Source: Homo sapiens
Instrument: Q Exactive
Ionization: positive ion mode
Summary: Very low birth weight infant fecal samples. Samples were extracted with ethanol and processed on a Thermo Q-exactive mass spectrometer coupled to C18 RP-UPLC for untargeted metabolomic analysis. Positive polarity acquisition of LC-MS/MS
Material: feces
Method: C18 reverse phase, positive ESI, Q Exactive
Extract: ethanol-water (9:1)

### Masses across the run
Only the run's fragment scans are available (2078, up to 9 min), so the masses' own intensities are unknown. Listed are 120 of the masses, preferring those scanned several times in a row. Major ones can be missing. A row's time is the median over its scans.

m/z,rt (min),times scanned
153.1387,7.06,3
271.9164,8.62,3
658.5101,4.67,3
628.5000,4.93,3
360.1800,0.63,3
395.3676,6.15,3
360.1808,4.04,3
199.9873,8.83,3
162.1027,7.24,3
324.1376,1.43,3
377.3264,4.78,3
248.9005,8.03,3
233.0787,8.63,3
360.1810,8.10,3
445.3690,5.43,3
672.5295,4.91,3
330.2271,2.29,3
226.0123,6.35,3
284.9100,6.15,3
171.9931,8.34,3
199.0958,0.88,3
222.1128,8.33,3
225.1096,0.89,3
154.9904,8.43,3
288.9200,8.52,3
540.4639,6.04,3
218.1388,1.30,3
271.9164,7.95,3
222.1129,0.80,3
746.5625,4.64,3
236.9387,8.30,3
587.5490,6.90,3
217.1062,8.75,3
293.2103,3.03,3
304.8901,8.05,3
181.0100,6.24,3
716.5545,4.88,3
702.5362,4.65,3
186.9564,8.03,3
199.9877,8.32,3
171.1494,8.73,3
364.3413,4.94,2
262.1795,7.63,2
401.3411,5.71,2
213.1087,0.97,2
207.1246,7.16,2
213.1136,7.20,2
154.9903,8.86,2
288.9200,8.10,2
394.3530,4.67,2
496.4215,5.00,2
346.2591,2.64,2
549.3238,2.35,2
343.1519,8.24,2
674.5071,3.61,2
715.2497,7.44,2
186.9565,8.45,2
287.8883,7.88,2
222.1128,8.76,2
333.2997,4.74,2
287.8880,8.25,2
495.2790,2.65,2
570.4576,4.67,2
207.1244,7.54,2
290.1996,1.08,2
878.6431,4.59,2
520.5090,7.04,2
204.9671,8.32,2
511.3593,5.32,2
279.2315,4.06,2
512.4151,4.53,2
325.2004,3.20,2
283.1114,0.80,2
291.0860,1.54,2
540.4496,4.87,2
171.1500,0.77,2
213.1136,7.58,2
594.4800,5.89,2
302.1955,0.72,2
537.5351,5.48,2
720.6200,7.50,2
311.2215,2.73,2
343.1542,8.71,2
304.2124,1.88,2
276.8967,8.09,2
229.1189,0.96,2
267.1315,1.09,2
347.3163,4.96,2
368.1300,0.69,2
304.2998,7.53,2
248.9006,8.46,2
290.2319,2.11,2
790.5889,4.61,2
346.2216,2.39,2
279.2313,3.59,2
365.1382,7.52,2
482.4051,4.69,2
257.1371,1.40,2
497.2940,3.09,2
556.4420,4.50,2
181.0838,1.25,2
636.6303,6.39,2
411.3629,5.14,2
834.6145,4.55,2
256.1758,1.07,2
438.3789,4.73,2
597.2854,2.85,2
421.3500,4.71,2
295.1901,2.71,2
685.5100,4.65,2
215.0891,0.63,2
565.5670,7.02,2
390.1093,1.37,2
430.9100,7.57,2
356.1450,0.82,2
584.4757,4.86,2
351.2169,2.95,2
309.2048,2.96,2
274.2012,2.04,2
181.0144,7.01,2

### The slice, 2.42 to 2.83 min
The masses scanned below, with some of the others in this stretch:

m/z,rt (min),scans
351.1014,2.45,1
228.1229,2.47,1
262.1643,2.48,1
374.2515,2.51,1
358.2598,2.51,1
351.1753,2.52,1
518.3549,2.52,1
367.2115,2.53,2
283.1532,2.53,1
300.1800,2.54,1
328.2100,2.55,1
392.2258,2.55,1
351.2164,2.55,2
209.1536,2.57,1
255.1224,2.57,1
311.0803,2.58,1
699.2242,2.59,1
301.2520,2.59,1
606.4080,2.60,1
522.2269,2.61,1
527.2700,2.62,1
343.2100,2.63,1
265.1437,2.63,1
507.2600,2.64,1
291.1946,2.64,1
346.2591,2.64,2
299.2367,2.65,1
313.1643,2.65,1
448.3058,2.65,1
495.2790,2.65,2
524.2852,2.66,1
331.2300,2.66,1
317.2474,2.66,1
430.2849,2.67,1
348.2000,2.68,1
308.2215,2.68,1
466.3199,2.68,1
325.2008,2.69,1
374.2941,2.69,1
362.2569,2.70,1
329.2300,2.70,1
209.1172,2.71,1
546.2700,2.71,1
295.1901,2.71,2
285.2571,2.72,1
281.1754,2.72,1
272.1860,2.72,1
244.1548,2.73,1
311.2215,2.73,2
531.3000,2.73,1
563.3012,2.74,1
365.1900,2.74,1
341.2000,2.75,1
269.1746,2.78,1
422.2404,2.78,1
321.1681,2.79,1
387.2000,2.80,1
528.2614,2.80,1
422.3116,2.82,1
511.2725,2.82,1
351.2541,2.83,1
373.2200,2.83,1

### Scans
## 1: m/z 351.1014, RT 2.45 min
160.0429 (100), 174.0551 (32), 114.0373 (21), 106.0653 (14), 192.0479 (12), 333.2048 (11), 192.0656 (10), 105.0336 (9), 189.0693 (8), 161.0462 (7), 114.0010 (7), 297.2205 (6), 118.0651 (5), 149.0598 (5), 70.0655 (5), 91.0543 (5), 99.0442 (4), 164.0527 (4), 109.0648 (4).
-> Ion C16H19N2O5S+, likely [M+H]+ of C16H18N2O5S; structure open.
Ranked candidates for C16H18N2O5S [M+H]+: 0.45 CC1(C)SC2C(NC(=O)C(O)c3ccccc3)C(=O)N2C1C(=O)O; 0.05 CC1CSC2C(NC(=O)C(O)c3ccccc3)C(=O)N2C1C(=O)O; 0.50 other

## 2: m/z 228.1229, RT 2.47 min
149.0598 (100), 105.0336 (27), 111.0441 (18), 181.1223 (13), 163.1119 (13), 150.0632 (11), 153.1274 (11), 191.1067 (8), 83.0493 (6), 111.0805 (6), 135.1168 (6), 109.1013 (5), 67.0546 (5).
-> Ion C11H18NO4+, likely [M+NH4]+ of C11H14O4; structure open.
Ranked candidates for C11H14O4 [M+NH4]+: 0.44 2-(2-Hydroxyethoxy)ethyl benzoate, O=C(OCCOCCO)c1ccccc1; 0.56 other

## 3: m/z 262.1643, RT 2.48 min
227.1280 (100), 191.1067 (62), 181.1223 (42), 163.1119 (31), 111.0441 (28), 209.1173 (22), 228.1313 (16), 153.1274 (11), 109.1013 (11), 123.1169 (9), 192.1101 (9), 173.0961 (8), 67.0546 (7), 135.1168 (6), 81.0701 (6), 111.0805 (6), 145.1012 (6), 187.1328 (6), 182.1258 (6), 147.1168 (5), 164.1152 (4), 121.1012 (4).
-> Ion C12H24NO5+, likely [M+NH4]+ of C12H20O5; structure open.

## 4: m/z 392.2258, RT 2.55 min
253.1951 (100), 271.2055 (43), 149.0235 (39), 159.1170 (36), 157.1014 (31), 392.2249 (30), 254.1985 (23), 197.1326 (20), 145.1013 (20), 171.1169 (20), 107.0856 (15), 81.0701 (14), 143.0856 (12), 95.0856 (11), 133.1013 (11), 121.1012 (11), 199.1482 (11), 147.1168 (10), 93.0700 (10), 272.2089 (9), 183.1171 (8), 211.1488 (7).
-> Tentative composition C22H34NO3S+.

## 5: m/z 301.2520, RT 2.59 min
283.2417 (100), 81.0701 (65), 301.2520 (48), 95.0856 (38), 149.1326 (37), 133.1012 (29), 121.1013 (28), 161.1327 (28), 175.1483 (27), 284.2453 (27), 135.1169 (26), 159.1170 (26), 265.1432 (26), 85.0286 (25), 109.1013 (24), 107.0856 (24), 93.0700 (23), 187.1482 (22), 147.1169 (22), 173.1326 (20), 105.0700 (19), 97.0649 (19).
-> Ion formula C21H33O+; adduct and structure open.

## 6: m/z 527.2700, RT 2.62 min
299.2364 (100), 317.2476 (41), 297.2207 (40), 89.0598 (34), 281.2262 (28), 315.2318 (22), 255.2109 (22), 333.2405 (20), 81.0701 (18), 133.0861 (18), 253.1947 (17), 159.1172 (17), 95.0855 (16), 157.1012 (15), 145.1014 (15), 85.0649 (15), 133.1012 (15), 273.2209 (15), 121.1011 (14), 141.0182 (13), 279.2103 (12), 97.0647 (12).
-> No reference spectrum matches. Formula candidates: C23H43O13+, score 0.67. The first would be C23H42O13 as [M+H]+. Low-mass fragments fit 159.1172 C12H15+, 157.1012 C12H13+, 95.0855 C7H11+, 89.0598 C4H9O2+, 81.0701 C6H9+.

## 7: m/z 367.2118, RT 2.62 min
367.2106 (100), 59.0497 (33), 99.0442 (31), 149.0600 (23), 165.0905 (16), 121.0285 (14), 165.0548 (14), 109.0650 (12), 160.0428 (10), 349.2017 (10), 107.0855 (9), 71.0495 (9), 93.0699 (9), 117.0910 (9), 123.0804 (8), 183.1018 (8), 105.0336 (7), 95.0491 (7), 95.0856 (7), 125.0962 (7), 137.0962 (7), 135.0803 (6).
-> Ion formula C20H31O6+; adduct and structure open.

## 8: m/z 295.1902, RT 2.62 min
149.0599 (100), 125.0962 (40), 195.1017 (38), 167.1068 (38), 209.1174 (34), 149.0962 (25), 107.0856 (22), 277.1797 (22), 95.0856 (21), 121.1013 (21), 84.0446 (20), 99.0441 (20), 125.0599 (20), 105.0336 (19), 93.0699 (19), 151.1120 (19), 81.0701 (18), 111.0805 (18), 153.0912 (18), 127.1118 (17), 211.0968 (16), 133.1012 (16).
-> Ion formula C17H27O4+; adduct and structure open.

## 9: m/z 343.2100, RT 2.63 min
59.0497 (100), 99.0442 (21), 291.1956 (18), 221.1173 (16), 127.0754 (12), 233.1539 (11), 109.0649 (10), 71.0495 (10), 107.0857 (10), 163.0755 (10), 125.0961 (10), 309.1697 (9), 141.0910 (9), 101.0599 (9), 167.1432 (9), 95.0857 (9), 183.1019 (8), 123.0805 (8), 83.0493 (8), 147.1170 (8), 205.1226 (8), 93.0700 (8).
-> Tentative composition C18H31O6+.

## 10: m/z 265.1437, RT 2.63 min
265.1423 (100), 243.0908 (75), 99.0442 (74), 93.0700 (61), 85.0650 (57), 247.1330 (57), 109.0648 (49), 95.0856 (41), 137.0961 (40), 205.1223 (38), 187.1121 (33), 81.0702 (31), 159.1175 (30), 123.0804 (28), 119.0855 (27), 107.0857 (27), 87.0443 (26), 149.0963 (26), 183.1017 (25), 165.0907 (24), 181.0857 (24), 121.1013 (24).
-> Ion formula C15H21O4+; adduct and structure open.

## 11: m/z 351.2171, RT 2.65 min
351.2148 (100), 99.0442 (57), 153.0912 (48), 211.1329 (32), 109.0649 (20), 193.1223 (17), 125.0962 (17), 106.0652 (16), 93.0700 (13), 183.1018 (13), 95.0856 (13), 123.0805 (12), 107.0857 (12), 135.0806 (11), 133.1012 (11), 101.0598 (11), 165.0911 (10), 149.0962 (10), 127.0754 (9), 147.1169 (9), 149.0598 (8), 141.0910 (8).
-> Ion formula C20H31O5+; adduct and structure open.

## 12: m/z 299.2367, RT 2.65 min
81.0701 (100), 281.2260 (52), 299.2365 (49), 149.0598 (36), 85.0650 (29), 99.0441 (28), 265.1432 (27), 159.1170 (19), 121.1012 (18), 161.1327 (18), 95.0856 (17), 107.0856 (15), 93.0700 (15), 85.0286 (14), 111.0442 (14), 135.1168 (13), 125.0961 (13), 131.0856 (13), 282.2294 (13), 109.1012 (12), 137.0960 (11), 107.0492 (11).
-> Ion formula C21H31O+; adduct and structure open. Likely class: Steroids and steroid derivatives.
Ranked candidates: 0.24 CC(=O)C1CCC2C3CC=C4C=CCCC4(C)C3CCC12C as [M+H]+; 0.07 5beta-pregnan-3,20-dione, CC(=O)C1CCC2C3CCC4CC(=O)CCC4(C)C3CCC12C as [M+H-H2O]+; 0.69 other

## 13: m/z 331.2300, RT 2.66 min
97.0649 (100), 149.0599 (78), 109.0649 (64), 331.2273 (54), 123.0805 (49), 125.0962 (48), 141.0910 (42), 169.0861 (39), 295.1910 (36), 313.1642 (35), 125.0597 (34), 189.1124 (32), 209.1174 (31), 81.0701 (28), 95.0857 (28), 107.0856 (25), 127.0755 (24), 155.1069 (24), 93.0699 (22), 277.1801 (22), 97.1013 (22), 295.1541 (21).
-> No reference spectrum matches. Formula candidates: C18H35O3S+, score 0.13. Low-mass fragments fit 107.0856 C8H11+, 97.1013 C7H13+, 95.0857 C7H11+, 93.0699 C7H9+, 81.0701 C6H9+.

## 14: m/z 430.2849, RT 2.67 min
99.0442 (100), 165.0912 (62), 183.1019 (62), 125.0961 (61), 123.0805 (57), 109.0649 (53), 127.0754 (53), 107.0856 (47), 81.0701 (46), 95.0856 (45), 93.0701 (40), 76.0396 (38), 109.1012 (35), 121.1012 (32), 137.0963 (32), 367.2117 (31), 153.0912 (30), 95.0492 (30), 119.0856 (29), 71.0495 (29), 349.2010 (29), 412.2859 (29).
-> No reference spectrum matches. No confident formula. Low-mass fragments fit 107.0856 C8H11+, 95.0856 C7H11+, 93.0701 C7H9+, 81.0701 C6H9+, 76.0396 C2H6NO2+.

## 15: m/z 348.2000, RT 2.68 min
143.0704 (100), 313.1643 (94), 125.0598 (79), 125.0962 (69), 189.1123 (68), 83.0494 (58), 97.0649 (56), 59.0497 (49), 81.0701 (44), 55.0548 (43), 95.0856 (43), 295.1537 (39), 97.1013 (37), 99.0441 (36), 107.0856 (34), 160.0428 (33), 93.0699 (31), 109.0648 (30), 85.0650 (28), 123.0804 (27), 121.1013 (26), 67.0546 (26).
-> Ion C16H30NO7+, likely [M+NH4]+ of C16H26O7; structure open.
Ranked candidates for C16H26O7 [M+NH4]+: 0.11 O=C(O)CCCCCCCC(=O)OC(=O)CCCCCC(=O)O (in silico); 0.89 other

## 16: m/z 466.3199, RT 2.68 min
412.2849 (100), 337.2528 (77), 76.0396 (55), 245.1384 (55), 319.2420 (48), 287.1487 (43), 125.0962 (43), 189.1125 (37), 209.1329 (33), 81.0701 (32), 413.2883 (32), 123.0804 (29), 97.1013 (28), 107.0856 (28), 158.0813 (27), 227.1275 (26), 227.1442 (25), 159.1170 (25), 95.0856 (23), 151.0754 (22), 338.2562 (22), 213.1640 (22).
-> [M+H]+ of C26H43NO6; best candidate, uncertain: glycocholic acid, CC(CCC(=O)NCC(=O)O)C1CCC2C3C(O)CC4CC(O)CCC4(C)C3CC(O)C12C.
Ranked candidates for C26H43NO6 [M+H]+: 0.51 glycocholic acid, CC(CCC(=O)NCC(=O)O)C1CCC2C3C(O)CC4CC(O)CCC4(C)C3CC(O)C12C; 0.07 CC(CCC(=O)NCC(=O)O)C1CCC2C3(O)CCC4CC(O)CCC4(C)C3CC(O)C12C; 0.06 glycohyocholic acid, CC(CCC(=O)NCC(=O)O)C1CCC2C3C(O)C(O)C4CC(O)CCC4(C)C3CCC12C; 0.36 other

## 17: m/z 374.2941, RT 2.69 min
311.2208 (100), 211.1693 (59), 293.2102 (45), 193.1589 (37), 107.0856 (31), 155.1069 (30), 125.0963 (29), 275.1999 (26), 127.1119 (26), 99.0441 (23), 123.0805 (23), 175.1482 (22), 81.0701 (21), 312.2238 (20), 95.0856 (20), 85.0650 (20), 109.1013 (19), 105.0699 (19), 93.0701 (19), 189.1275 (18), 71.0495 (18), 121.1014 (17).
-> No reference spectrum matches. No confident formula. Low-mass fragments fit 109.1013 C8H13+, 107.0856 C8H11+, 105.0699 C8H9+, 95.0856 C7H11+, 81.0701 C6H9+.

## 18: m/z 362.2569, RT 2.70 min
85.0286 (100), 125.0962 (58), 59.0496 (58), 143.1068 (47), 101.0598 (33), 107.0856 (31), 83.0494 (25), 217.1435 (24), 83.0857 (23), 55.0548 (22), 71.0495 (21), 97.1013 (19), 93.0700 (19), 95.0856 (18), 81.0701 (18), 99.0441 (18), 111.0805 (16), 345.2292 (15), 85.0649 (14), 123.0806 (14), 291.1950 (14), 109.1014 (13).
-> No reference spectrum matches. No confident formula. Precursor loses NH3 to 345.2292. Low-mass fragments fit 107.0856 C8H11+, 85.0286 C4H5O2+, 83.0857 C6H11+, 59.0496 C3H7O+, 55.0548 C4H7+.

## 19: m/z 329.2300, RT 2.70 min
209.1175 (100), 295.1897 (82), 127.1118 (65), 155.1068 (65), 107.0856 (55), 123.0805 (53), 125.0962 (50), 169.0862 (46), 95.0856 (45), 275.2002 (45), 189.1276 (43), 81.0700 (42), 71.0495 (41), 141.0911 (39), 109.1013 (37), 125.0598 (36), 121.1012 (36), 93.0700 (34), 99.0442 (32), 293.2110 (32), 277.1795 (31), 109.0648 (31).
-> Ion C18H33O5+, likely [M+H]+ of C18H32O5; structure open.

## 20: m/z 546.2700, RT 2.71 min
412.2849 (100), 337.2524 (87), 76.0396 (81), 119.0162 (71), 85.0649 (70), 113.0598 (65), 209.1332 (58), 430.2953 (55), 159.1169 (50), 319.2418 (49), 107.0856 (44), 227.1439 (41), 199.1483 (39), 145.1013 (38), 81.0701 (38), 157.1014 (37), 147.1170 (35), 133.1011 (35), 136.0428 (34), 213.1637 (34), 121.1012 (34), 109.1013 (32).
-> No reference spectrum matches. Formula candidates: C29H40NO9+, score 0.56. Low-mass fragments fit 159.1169 C12H15+, 145.1013 C11H13+, 107.0856 C8H11+, 81.0701 C6H9+, 76.0396 C2H6NO2+.

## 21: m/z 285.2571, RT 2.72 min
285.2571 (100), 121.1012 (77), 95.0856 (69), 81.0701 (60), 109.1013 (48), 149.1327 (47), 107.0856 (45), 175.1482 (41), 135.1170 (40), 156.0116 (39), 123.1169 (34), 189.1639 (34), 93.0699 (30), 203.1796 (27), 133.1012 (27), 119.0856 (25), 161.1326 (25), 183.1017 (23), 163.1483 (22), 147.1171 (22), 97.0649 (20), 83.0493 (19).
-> Ion formula C21H33+; adduct and structure open.

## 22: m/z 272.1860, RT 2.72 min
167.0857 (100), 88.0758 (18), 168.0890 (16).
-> Tentative composition C14H26NO4+. Much of the strong signal is not assigned to this ion.

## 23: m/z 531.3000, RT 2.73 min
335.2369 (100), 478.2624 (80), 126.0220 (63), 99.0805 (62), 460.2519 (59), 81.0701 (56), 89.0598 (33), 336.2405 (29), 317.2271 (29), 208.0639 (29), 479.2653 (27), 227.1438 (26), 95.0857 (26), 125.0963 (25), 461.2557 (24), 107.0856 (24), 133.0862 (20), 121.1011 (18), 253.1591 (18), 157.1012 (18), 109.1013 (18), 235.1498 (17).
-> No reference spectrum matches. No confident formula. Low-mass fragments fit 121.1011 C9H13+, 107.0856 C8H11+, 95.0857 C7H11+, 89.0598 C4H9O2+, 81.0701 C6H9+.

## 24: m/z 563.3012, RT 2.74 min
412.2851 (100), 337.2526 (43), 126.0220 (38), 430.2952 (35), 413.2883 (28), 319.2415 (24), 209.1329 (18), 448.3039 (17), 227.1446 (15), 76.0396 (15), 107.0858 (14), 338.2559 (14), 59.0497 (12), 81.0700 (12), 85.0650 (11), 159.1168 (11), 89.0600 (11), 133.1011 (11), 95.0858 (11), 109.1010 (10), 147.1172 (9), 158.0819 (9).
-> Tentative composition C26H47N2O9S+. Likely class: Steroids and steroid derivatives.

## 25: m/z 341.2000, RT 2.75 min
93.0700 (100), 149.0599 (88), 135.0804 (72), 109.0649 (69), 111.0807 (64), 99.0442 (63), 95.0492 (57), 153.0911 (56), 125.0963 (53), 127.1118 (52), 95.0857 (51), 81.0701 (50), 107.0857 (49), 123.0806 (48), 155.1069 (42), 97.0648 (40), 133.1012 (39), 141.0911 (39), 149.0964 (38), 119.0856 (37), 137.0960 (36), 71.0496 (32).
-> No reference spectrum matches. No confident formula. Low-mass fragments fit 133.1012 C10H13+, 107.0857 C8H11+, 95.0857 C7H11+, 93.0700 C7H9+, 81.0701 C6H9+.

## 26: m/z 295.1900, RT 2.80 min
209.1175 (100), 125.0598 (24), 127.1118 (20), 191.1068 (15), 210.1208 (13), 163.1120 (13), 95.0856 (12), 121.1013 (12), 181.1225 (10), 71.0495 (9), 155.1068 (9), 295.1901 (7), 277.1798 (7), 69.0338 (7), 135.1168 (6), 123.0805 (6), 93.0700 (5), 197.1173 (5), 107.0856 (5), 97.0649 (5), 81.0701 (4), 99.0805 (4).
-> Ion C17H27O4+, likely [M+H]+ of C17H26O4; structure open.

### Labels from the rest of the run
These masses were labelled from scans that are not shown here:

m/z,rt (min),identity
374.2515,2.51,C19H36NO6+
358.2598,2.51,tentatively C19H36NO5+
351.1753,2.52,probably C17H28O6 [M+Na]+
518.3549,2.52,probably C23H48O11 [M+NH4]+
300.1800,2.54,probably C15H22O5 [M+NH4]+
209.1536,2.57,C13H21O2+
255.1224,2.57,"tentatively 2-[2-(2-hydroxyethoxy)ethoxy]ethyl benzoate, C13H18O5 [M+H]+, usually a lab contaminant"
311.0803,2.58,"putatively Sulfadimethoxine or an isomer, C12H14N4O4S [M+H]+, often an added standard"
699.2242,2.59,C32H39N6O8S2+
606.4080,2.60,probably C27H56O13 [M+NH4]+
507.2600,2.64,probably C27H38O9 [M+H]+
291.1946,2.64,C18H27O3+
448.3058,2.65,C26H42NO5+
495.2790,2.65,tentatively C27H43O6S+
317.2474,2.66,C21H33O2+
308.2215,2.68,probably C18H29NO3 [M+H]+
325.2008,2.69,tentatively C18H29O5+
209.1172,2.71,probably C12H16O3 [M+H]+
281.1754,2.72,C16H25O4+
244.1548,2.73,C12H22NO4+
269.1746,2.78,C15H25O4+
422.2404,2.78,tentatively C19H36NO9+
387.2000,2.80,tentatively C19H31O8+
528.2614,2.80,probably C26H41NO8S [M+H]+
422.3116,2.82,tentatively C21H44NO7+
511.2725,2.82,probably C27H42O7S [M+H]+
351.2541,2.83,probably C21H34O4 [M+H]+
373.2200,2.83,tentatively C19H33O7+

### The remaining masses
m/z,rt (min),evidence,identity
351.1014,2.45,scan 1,probably C16H18N2O5S [M+H]+
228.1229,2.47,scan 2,probably C11H14O4 [M+NH4]+
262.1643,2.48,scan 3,probably C12H20O5 [M+NH4]+
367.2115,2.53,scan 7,C20H31O6+
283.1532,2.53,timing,probably [M+H]+ of the molecule that gives 300.1800 (C15H22O5)
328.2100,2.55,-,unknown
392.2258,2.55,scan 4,tentatively C22H34NO3S+
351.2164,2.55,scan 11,C20H31O5+
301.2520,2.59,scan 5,C21H33O+
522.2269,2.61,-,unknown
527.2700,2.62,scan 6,unknown
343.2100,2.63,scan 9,tentatively C18H31O6+
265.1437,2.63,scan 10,C15H21O4+
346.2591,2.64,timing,probably [M+NH4]+ of the molecule that gives 329.2300 (C18H32O5)
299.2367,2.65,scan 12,C21H31O+
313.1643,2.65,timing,probably [M+H-H2O]+ of the molecule that gives 348.2000 (C16H26O7)
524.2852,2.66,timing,probably [M+NH4]+ of the molecule that gives 507.2600 (C27H38O9)
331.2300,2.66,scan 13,unknown
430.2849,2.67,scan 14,unknown
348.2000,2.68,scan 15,probably C16H26O7 [M+NH4]+
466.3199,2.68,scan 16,"tentatively glycocholic acid, C26H43NO6 [M+H]+"
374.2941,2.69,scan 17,unknown
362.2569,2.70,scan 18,unknown
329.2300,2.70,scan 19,probably C18H32O5 [M+H]+
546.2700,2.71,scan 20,unknown
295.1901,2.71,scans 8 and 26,probably C17H26O4 [M+H]+
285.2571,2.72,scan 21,C21H33+
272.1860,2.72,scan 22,tentatively C14H26NO4+ (the spectrum may be mixed)
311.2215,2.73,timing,probably [M+H-H2O]+ of the molecule that gives 329.2300 (C18H32O5)
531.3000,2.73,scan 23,unknown
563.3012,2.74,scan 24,tentatively C26H47N2O9S+
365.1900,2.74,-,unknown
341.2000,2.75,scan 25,unknown
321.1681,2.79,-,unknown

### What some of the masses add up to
- At 2.54 min, 2 masses probably come from one molecule, C15H22O5: 300.1800 [M+NH4]+ and 283.1532 [M+H]+.
- At 2.64 min, 2 masses probably come from one molecule, C27H38O9: 507.2600 [M+H]+ and 524.2852 [M+NH4]+.
- At 2.68 min, 2 masses probably come from one molecule, C16H26O7: 348.2000 [M+NH4]+ and 313.1643 [M+H-H2O]+.
- At 2.70 min, 3 masses probably come from one molecule, C18H32O5: 329.2300 [M+H]+, 346.2591 [M+NH4]+ and 311.2215 [M+H-H2O]+.